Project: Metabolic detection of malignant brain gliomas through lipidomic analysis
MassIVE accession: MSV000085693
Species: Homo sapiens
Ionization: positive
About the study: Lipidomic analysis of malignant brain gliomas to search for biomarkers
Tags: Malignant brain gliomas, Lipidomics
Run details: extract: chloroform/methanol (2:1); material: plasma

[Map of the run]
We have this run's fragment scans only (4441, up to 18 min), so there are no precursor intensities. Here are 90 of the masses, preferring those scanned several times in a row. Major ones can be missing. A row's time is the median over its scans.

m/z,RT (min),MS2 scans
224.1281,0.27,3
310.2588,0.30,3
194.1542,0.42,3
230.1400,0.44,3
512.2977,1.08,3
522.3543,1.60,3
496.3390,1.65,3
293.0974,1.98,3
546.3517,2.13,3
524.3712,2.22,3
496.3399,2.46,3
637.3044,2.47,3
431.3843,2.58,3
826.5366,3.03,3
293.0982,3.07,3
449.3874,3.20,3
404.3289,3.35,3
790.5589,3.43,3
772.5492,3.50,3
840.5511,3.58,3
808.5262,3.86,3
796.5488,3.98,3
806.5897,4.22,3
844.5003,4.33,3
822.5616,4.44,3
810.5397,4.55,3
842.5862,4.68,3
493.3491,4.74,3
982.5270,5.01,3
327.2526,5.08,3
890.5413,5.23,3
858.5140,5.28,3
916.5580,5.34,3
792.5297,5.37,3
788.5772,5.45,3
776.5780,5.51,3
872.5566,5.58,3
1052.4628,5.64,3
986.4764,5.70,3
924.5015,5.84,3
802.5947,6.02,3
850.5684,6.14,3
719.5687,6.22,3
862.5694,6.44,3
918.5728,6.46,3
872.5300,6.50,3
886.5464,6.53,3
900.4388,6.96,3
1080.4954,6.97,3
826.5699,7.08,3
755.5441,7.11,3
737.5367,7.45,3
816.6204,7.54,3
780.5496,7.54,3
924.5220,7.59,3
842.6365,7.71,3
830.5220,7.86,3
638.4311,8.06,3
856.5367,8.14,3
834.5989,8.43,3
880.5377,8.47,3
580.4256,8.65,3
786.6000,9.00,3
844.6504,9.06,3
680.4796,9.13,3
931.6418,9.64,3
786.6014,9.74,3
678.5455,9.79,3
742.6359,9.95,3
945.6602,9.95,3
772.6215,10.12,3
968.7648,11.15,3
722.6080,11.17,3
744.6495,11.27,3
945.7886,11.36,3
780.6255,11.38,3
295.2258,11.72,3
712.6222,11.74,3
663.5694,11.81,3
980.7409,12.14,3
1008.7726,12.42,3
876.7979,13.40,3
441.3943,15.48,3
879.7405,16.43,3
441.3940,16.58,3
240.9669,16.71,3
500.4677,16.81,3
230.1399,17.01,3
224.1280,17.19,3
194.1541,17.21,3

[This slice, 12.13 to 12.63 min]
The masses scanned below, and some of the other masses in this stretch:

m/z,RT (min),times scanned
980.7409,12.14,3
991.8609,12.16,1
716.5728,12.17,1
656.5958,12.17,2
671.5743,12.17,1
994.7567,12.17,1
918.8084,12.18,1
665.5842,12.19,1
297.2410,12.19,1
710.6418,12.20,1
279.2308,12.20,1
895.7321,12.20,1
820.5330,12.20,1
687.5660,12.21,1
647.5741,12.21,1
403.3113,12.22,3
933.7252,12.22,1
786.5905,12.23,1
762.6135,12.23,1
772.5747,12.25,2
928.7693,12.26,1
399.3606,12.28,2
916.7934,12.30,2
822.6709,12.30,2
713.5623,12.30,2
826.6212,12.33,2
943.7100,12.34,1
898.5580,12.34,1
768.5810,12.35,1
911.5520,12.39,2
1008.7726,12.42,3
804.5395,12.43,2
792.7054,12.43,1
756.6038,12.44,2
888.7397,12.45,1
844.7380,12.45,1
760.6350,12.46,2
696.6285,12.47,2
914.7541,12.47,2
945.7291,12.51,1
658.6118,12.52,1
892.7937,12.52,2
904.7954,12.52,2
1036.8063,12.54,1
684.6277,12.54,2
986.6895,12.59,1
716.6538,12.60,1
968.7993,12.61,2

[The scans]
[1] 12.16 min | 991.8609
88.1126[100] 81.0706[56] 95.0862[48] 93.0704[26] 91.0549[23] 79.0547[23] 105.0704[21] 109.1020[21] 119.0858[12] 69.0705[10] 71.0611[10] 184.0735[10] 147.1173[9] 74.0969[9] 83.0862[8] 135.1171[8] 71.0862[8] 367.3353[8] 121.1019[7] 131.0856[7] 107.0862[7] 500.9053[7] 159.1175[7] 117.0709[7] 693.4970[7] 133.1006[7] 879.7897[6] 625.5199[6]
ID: A weak lead: HexCer 54:4;O2, C60H111NO8, [M+NH4]+. This scan alone may not settle the call.
Fragment ions:
879.7897: C57H103N2O4+
625.5199: C36H69N2O6+
159.1175: C12H15+
147.1173: C11H15+
135.1171: C10H15+
133.1006: C10H13+
131.0856: C10H11+
121.1019: C9H13+
119.0858: C9H11+
117.0709: C9H9+
109.1020: C8H13+
107.0862: C8H11+
105.0704: C8H9+
95.0862: C7H11+
93.0704: C7H9+
91.0549: C7H7+
88.1126: C5H14N+
83.0862: C6H11+
81.0706: C6H9+
79.0547: C6H7+
74.0969: C4H12N+
71.0862: C5H11+
71.0611: C3H7N2+
69.0705: C5H9+

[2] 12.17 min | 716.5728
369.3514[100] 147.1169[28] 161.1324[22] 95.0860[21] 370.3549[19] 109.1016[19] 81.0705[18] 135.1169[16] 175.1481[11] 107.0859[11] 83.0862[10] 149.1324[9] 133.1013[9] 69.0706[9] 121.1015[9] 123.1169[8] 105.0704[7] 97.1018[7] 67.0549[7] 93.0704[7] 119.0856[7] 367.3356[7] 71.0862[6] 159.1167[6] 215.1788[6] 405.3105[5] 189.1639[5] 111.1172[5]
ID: Small ions: 161.1324 C12H17+, 159.1167 C12H15+, 149.1324 C11H17+, 147.1169 C11H15+, 135.1169 C10H15+, 133.1013 C10H13+, 123.1169 C9H15+, 121.1015 C9H13+, 119.0856 C9H11+, 111.1172 C8H15+, 109.1016 C8H13+, 107.0859 C8H11+, 105.0704 C8H9+, 97.1018 C7H13+, 95.0860 C7H11+, 93.0704 C7H9+, 83.0862 C6H11+, 81.0705 C6H9+, 71.0862 C5H11+, 69.0706 C5H9+, 67.0549 C5H7+.

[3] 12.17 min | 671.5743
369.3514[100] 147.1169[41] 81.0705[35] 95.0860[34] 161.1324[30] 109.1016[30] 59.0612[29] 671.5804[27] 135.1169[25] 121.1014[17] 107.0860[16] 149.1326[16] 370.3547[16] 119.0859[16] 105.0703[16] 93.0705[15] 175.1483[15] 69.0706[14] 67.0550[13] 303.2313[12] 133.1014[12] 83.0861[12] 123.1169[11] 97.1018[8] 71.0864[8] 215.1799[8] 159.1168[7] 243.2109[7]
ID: Best ion formula, uncertain: C47H75O2+. Another ion of the same compound would help confirm this.
Fragment ions:
671.5804: C47H75O2+ (precursor)
369.3514: C27H45+
303.2313: C20H31O2+
243.2109: C18H27+
215.1799: C16H23+
175.1483: C13H19+
161.1324: C12H17+
159.1168: C12H15+
149.1326: C11H17+
147.1169: C11H15+
135.1169: C10H15+
133.1014: C10H13+
123.1169: C9H15+
121.1014: C9H13+
119.0859: C9H11+
109.1016: C8H13+
107.0860: C8H11+
105.0703: C8H9+
97.1018: C7H13+
95.0860: C7H11+
93.0705: C7H9+
83.0861: C6H11+
81.0705: C6H9+
71.0864: C5H11+
69.0706: C5H9+
67.0550: C5H7+

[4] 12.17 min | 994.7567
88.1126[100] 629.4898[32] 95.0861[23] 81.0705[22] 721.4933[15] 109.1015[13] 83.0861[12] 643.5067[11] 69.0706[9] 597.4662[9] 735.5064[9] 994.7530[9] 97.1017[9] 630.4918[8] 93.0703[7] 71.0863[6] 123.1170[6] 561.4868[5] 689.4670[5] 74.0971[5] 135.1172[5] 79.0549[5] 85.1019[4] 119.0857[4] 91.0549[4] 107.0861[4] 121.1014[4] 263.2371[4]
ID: Small ions: 123.1170 C9H15+, 109.1015 C8H13+, 97.1017 C7H13+, 95.0861 C7H11+, 93.0703 C7H9+, 88.1126 C5H14N+, 83.0861 C6H11+, 81.0705 C6H9+, 71.0863 C5H11+, 69.0706 C5H9+.

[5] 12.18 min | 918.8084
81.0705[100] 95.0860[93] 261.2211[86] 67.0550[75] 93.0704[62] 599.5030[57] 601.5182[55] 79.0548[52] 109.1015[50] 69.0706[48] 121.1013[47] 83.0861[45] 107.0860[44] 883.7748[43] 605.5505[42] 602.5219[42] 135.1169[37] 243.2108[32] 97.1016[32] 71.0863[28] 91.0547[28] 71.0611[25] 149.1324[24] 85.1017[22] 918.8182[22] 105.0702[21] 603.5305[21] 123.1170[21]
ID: Ion C57H108NO7+, likely [M+NH4]+ of C57H104O7; structure open. This scan alone may not settle the call.
Fragment ions:
918.8182: C57H108NO7+ (precursor)
883.7748: C57H103O6+ (loss of H2O + NH3)
605.5505: C39H73O4+
601.5182: C39H69O4+
261.2211: C18H29O+
243.2108: C18H27+
149.1324: C11H17+
135.1169: C10H15+
123.1170: C9H15+
121.1013: C9H13+
109.1015: C8H13+
107.0860: C8H11+
105.0702: C8H9+
97.1016: C7H13+
95.0860: C7H11+
93.0704: C7H9+
91.0547: C7H7+
85.1017: C6H13+
83.0861: C6H11+
81.0705: C6H9+
79.0548: C6H7+
71.0863: C5H11+
69.0706: C5H9+
67.0550: C5H7+

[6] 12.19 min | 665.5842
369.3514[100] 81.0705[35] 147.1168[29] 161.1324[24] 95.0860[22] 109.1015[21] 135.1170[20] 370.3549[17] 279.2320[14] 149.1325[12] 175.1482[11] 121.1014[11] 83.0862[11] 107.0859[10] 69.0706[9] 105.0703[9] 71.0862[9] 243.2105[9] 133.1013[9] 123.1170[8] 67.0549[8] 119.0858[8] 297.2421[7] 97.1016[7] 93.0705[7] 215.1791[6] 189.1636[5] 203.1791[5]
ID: Ion C45H77O3+, likely [M+H]+ of C45H76O3; structure open.
Fragment ions:
369.3514: C27H45+
297.2421: C18H33O3+
279.2320: C18H31O2+
243.2105: C18H27+
215.1791: C16H23+
203.1791: C15H23+
189.1636: C14H21+
175.1482: C13H19+
161.1324: C12H17+
149.1325: C11H17+
147.1168: C11H15+
135.1170: C10H15+
133.1013: C10H13+
123.1170: C9H15+
121.1014: C9H13+
119.0858: C9H11+
109.1015: C8H13+
107.0859: C8H11+
105.0703: C8H9+
97.1016: C7H13+
95.0860: C7H11+
93.0705: C7H9+
83.0862: C6H11+
81.0705: C6H9+
71.0862: C5H11+
69.0706: C5H9+
67.0549: C5H7+

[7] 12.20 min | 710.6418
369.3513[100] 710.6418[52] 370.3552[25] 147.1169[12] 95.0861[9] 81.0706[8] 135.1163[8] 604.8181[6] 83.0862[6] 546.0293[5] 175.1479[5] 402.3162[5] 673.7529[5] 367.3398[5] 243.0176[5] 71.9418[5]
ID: A weak lead: CE 20:2;O, C47H80O3, [M+NH4]+. This scan alone may not settle the call.
Fragment ions:
710.6418: C47H84NO3+ (precursor)
369.3513: C27H45+
175.1479: C13H19+
147.1169: C11H15+
135.1163: C10H15+
95.0861: C7H11+
83.0862: C6H11+
81.0706: C6H9+

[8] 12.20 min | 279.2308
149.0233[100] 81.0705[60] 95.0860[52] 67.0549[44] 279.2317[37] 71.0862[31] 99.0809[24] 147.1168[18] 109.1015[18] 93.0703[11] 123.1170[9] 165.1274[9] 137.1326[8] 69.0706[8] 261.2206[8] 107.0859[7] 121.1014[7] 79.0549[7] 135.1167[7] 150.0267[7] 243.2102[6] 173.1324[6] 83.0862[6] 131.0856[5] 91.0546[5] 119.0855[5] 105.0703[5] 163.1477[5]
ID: The ion is C18H31O2+. Likely class: Fatty Acyls.
Fragment ions:
279.2317: C18H31O2+ (precursor)
261.2206: C18H29O+ (loss of H2O)
243.2102: C18H27+ (loss of 2 H2O)
165.1274: C11H17O+
163.1477: C12H19+
147.1168: C11H15+
137.1326: C10H17+
135.1167: C10H15+
131.0856: C10H11+
123.1170: C9H15+
121.1014: C9H13+
119.0855: C9H11+
109.1015: C8H13+
107.0859: C8H11+
105.0703: C8H9+
99.0809: C6H11O+
95.0860: C7H11+
93.0703: C7H9+
91.0546: C7H7+
83.0862: C6H11+
81.0705: C6H9+
79.0549: C6H7+
71.0862: C5H11+
69.0706: C5H9+
67.0549: C5H7+

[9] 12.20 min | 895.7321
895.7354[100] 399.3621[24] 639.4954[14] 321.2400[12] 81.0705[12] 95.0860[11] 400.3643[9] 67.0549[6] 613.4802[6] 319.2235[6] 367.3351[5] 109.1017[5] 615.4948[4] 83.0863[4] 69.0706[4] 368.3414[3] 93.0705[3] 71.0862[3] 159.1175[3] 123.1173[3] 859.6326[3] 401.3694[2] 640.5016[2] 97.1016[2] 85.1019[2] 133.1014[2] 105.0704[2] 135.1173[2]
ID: Best ion formula, uncertain: C55H100NaO7+.
Fragment ions:
895.7354: C55H100NaO7+ (precursor)
639.4954: C39H68NaO5+
615.4948: C37H68NaO5+
613.4802: C37H66NaO5+
321.2400: C18H34NaO3+
319.2235: C18H32NaO3+
159.1175: C12H15+
135.1173: C10H15+
133.1014: C10H13+
123.1173: C9H15+
109.1017: C8H13+
105.0704: C8H9+
97.1016: C7H13+
95.0860: C7H11+
93.0705: C7H9+
85.1019: C6H13+
83.0863: C6H11+
81.0705: C6H9+
71.0862: C5H11+
69.0706: C5H9+
67.0549: C5H7+

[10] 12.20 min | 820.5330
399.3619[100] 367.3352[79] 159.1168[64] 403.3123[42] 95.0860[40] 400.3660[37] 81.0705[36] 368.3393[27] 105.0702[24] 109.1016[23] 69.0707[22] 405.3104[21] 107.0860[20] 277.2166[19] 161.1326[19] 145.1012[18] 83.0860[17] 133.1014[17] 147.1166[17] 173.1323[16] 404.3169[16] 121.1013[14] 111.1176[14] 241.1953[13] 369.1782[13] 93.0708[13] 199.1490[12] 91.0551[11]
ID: Small ions: 161.1326 C12H17+, 159.1168 C12H15+, 147.1166 C11H15+, 145.1012 C11H13+, 133.1014 C10H13+, 121.1013 C9H13+, 111.1176 C8H15+, 109.1016 C8H13+, 107.0860 C8H11+, 105.0702 C8H9+, 95.0860 C7H11+, 93.0708 C7H9+, 91.0551 C7H7+, 83.0860 C6H11+, 81.0705 C6H9+, 69.0707 C5H9+.

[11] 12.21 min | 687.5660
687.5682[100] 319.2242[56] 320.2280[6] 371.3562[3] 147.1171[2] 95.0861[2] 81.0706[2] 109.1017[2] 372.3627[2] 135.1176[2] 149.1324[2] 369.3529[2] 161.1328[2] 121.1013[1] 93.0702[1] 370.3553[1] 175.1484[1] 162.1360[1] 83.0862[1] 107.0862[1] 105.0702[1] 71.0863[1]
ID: Ion C45H76NaO3+, likely [M+Na]+ of C45H76O3; structure open.
Fragment ions:
687.5682: C45H76NaO3+ (precursor)
319.2242: C18H32NaO3+
147.1171: C11H15+
95.0861: C7H11+

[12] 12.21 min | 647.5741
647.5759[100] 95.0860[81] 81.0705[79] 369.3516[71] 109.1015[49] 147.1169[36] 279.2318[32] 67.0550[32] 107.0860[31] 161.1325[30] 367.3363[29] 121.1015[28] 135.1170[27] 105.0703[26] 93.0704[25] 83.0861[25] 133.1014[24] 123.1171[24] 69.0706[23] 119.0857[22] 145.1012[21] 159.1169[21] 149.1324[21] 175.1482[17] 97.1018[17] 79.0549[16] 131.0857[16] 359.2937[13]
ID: Elutes with scan 6, and the two masses fit one molecule, C45H76O3, as [M+H]+ there and [M+H-H2O]+ here. Without that clue: A weak lead: CE 18:3, C45H74O2, [M+H]+.
Fragment ions:
647.5759: C45H75O2+ (precursor)
369.3516: C27H45+
367.3363: C27H43+
359.2937: C24H39O2+
279.2318: C18H31O2+
175.1482: C13H19+
161.1325: C12H17+
159.1169: C12H15+
149.1324: C11H17+
147.1169: C11H15+
145.1012: C11H13+
135.1170: C10H15+
133.1014: C10H13+
131.0857: C10H11+
123.1171: C9H15+
121.1015: C9H13+
119.0857: C9H11+
109.1015: C8H13+
107.0860: C8H11+
105.0703: C8H9+
97.1018: C7H13+
95.0860: C7H11+
93.0704: C7H9+
83.0861: C6H11+
81.0705: C6H9+
79.0549: C6H7+
69.0706: C5H9+
67.0550: C5H7+

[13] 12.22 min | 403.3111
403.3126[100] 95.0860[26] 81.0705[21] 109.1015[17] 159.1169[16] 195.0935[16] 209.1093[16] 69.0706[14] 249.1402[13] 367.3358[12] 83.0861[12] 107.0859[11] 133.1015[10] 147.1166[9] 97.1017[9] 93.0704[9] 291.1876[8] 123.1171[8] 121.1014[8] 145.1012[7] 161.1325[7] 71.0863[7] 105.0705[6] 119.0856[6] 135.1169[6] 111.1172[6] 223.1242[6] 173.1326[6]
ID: Tentative formulas, best first: C28H39N2+, score 0.42. Mass differences fit HCl to 367.3358. Small ions: 173.1326 C13H17+, 161.1325 C12H17+, 159.1169 C12H15+, 147.1166 C11H15+, 145.1012 C11H13+, 135.1169 C10H15+, 133.1015 C10H13+, 123.1171 C9H15+, 121.1014 C9H13+, 119.0856 C9H11+, 111.1172 C8H15+, 109.1015 C8H13+, 107.0859 C8H11+, 105.0705 C8H9+, 97.1017 C7H13+, 95.0860 C7H11+, 93.0704 C7H9+, 83.0861 C6H11+, 81.0705 C6H9+, 71.0863 C5H11+, 69.0706 C5H9+.

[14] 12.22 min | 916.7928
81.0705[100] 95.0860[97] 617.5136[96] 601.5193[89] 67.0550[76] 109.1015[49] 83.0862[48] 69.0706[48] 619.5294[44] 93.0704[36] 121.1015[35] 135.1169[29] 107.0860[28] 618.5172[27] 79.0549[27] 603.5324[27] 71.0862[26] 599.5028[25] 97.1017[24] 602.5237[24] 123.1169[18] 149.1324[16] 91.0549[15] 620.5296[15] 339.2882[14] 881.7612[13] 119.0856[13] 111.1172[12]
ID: Best ion formula, uncertain: C57H106NO7+.
Fragment ions:
881.7612: C57H101O6+ (loss of H2O + NH3)
620.5296: C38H70NO5+
619.5294: C39H71O5+
617.5136: C39H69O5+
601.5193: C39H69O4+
599.5028: C39H67O4+
339.2882: C21H39O3+
149.1324: C11H17+
135.1169: C10H15+
123.1169: C9H15+
121.1015: C9H13+
119.0856: C9H11+
111.1172: C8H15+
109.1015: C8H13+
107.0860: C8H11+
97.1017: C7H13+
95.0860: C7H11+
93.0704: C7H9+
91.0549: C7H7+
83.0862: C6H11+
81.0705: C6H9+
79.0549: C6H7+
71.0862: C5H11+
69.0706: C5H9+
67.0550: C5H7+

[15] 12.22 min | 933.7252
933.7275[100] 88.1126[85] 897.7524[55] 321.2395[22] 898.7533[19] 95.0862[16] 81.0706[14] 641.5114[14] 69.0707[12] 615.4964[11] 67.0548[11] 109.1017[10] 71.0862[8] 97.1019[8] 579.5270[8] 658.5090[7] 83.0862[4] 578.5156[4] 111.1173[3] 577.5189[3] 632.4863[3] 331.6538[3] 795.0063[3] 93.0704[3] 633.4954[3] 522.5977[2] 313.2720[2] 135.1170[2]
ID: Best ion formula, uncertain: C58H102KO6+. Another ion of the same compound would help confirm this.

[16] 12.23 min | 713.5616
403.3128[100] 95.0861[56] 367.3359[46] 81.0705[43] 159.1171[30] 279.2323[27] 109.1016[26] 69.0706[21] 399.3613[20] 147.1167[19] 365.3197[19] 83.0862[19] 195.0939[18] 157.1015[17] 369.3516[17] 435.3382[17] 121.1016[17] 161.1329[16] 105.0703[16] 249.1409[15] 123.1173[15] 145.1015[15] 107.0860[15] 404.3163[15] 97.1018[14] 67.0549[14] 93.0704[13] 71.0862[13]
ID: Tentative formulas, best first: C45H78O4P+, score 0.13. Small ions: 161.1329 C12H17+, 159.1171 C12H15+, 157.1015 C12H13+, 147.1167 C11H15+, 145.1015 C11H13+, 123.1173 C9H15+, 121.1016 C9H13+, 109.1016 C8H13+, 107.0860 C8H11+, 105.0703 C8H9+, 97.1018 C7H13+, 95.0861 C7H11+, 93.0704 C7H9+, 83.0862 C6H11+, 81.0705 C6H9+, 71.0862 C5H11+, 69.0706 C5H9+, 67.0549 C5H7+.

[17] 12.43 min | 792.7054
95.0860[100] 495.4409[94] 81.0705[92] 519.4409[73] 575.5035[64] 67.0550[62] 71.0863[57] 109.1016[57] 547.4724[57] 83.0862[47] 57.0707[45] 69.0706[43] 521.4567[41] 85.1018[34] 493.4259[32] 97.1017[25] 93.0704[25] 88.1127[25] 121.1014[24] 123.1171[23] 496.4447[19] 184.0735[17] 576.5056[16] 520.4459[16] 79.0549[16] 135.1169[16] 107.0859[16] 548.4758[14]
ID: The ion is C49H94NO6+.
Fragment ions:
575.5035: C37H67O4+
547.4724: C35H63O4+
521.4567: C33H61O4+
519.4409: C33H59O4+
495.4409: C31H59O4+
493.4259: C31H57O4+
135.1169: C10H15+
123.1171: C9H15+
121.1014: C9H13+
109.1016: C8H13+
107.0859: C8H11+
97.1017: C7H13+
95.0860: C7H11+
93.0704: C7H9+
85.1018: C6H13+
83.0862: C6H11+
81.0705: C6H9+
79.0549: C6H7+
71.0863: C5H11+
69.0706: C5H9+
67.0550: C5H7+
57.0707: C4H9+

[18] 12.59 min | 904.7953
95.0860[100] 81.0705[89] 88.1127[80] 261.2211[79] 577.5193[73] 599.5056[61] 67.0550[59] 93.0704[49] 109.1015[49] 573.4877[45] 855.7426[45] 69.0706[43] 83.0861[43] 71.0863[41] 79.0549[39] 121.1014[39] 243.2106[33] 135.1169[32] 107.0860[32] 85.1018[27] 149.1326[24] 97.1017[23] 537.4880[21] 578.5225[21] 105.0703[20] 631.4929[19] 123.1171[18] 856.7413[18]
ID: Best ion formula, uncertain: C56H106NO7+.
Fragment ions:
856.7413: C54H98NO6+
855.7426: C55H99O6+
577.5193: C37H69O4+
573.4877: C37H65O4+
537.4880: C34H65O4+
261.2211: C18H29O+
243.2106: C18H27+
149.1326: C11H17+
135.1169: C10H15+
123.1171: C9H15+
121.1014: C9H13+
109.1015: C8H13+
107.0860: C8H11+
105.0703: C8H9+
97.1017: C7H13+
95.0860: C7H11+
93.0704: C7H9+
85.1018: C6H13+
83.0861: C6H11+
81.0705: C6H9+
79.0549: C6H7+
71.0863: C5H11+
69.0706: C5H9+
67.0550: C5H7+

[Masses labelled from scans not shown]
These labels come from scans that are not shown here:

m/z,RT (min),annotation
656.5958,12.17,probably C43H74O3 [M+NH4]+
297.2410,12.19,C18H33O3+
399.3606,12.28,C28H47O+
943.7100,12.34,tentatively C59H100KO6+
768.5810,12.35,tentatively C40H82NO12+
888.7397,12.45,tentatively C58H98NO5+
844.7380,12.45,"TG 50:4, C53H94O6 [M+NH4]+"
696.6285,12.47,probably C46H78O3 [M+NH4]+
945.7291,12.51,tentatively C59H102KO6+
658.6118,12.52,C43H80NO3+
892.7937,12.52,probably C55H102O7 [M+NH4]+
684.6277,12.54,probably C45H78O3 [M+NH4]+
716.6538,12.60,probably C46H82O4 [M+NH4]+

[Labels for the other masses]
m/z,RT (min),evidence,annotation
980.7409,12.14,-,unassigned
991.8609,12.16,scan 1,"tentatively HexCer 54:4;O2, C60H111NO8 [M+NH4]+"
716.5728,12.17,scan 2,unassigned
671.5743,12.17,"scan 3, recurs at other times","tentatively C47H75O2+ (perhaps background, or a peak's tail)"
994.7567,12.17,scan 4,unassigned
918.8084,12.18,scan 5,probably C57H104O7 [M+NH4]+
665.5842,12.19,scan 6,probably C45H76O3 [M+H]+
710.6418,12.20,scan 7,"tentatively CE 20:2;O, C47H80O3 [M+NH4]+"
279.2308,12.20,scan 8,C18H31O2+
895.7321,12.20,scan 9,tentatively C55H100NaO7+
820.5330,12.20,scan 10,unassigned
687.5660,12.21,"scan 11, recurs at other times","probably C45H76O3 [M+Na]+ (perhaps background, or a peak's tail)"
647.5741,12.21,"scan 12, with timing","tentatively CE 18:3, C45H74O2 [M+H]+, though it may just be [M+H-H2O]+ of the molecule that gives 665.5842 (C45H76O3)"
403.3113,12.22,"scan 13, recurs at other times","unassigned (perhaps background, or a peak's tail)"
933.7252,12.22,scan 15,tentatively C58H102KO6+
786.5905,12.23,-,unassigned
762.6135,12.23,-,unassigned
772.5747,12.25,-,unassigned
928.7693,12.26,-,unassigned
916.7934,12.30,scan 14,tentatively C57H106NO7+
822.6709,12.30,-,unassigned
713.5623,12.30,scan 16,unassigned
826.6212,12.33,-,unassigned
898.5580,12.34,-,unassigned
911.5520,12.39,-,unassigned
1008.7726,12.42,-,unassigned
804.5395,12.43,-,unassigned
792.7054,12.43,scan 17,C49H94NO6+
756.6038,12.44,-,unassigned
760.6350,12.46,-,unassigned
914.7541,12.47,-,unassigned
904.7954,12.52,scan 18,tentatively C56H106NO7+
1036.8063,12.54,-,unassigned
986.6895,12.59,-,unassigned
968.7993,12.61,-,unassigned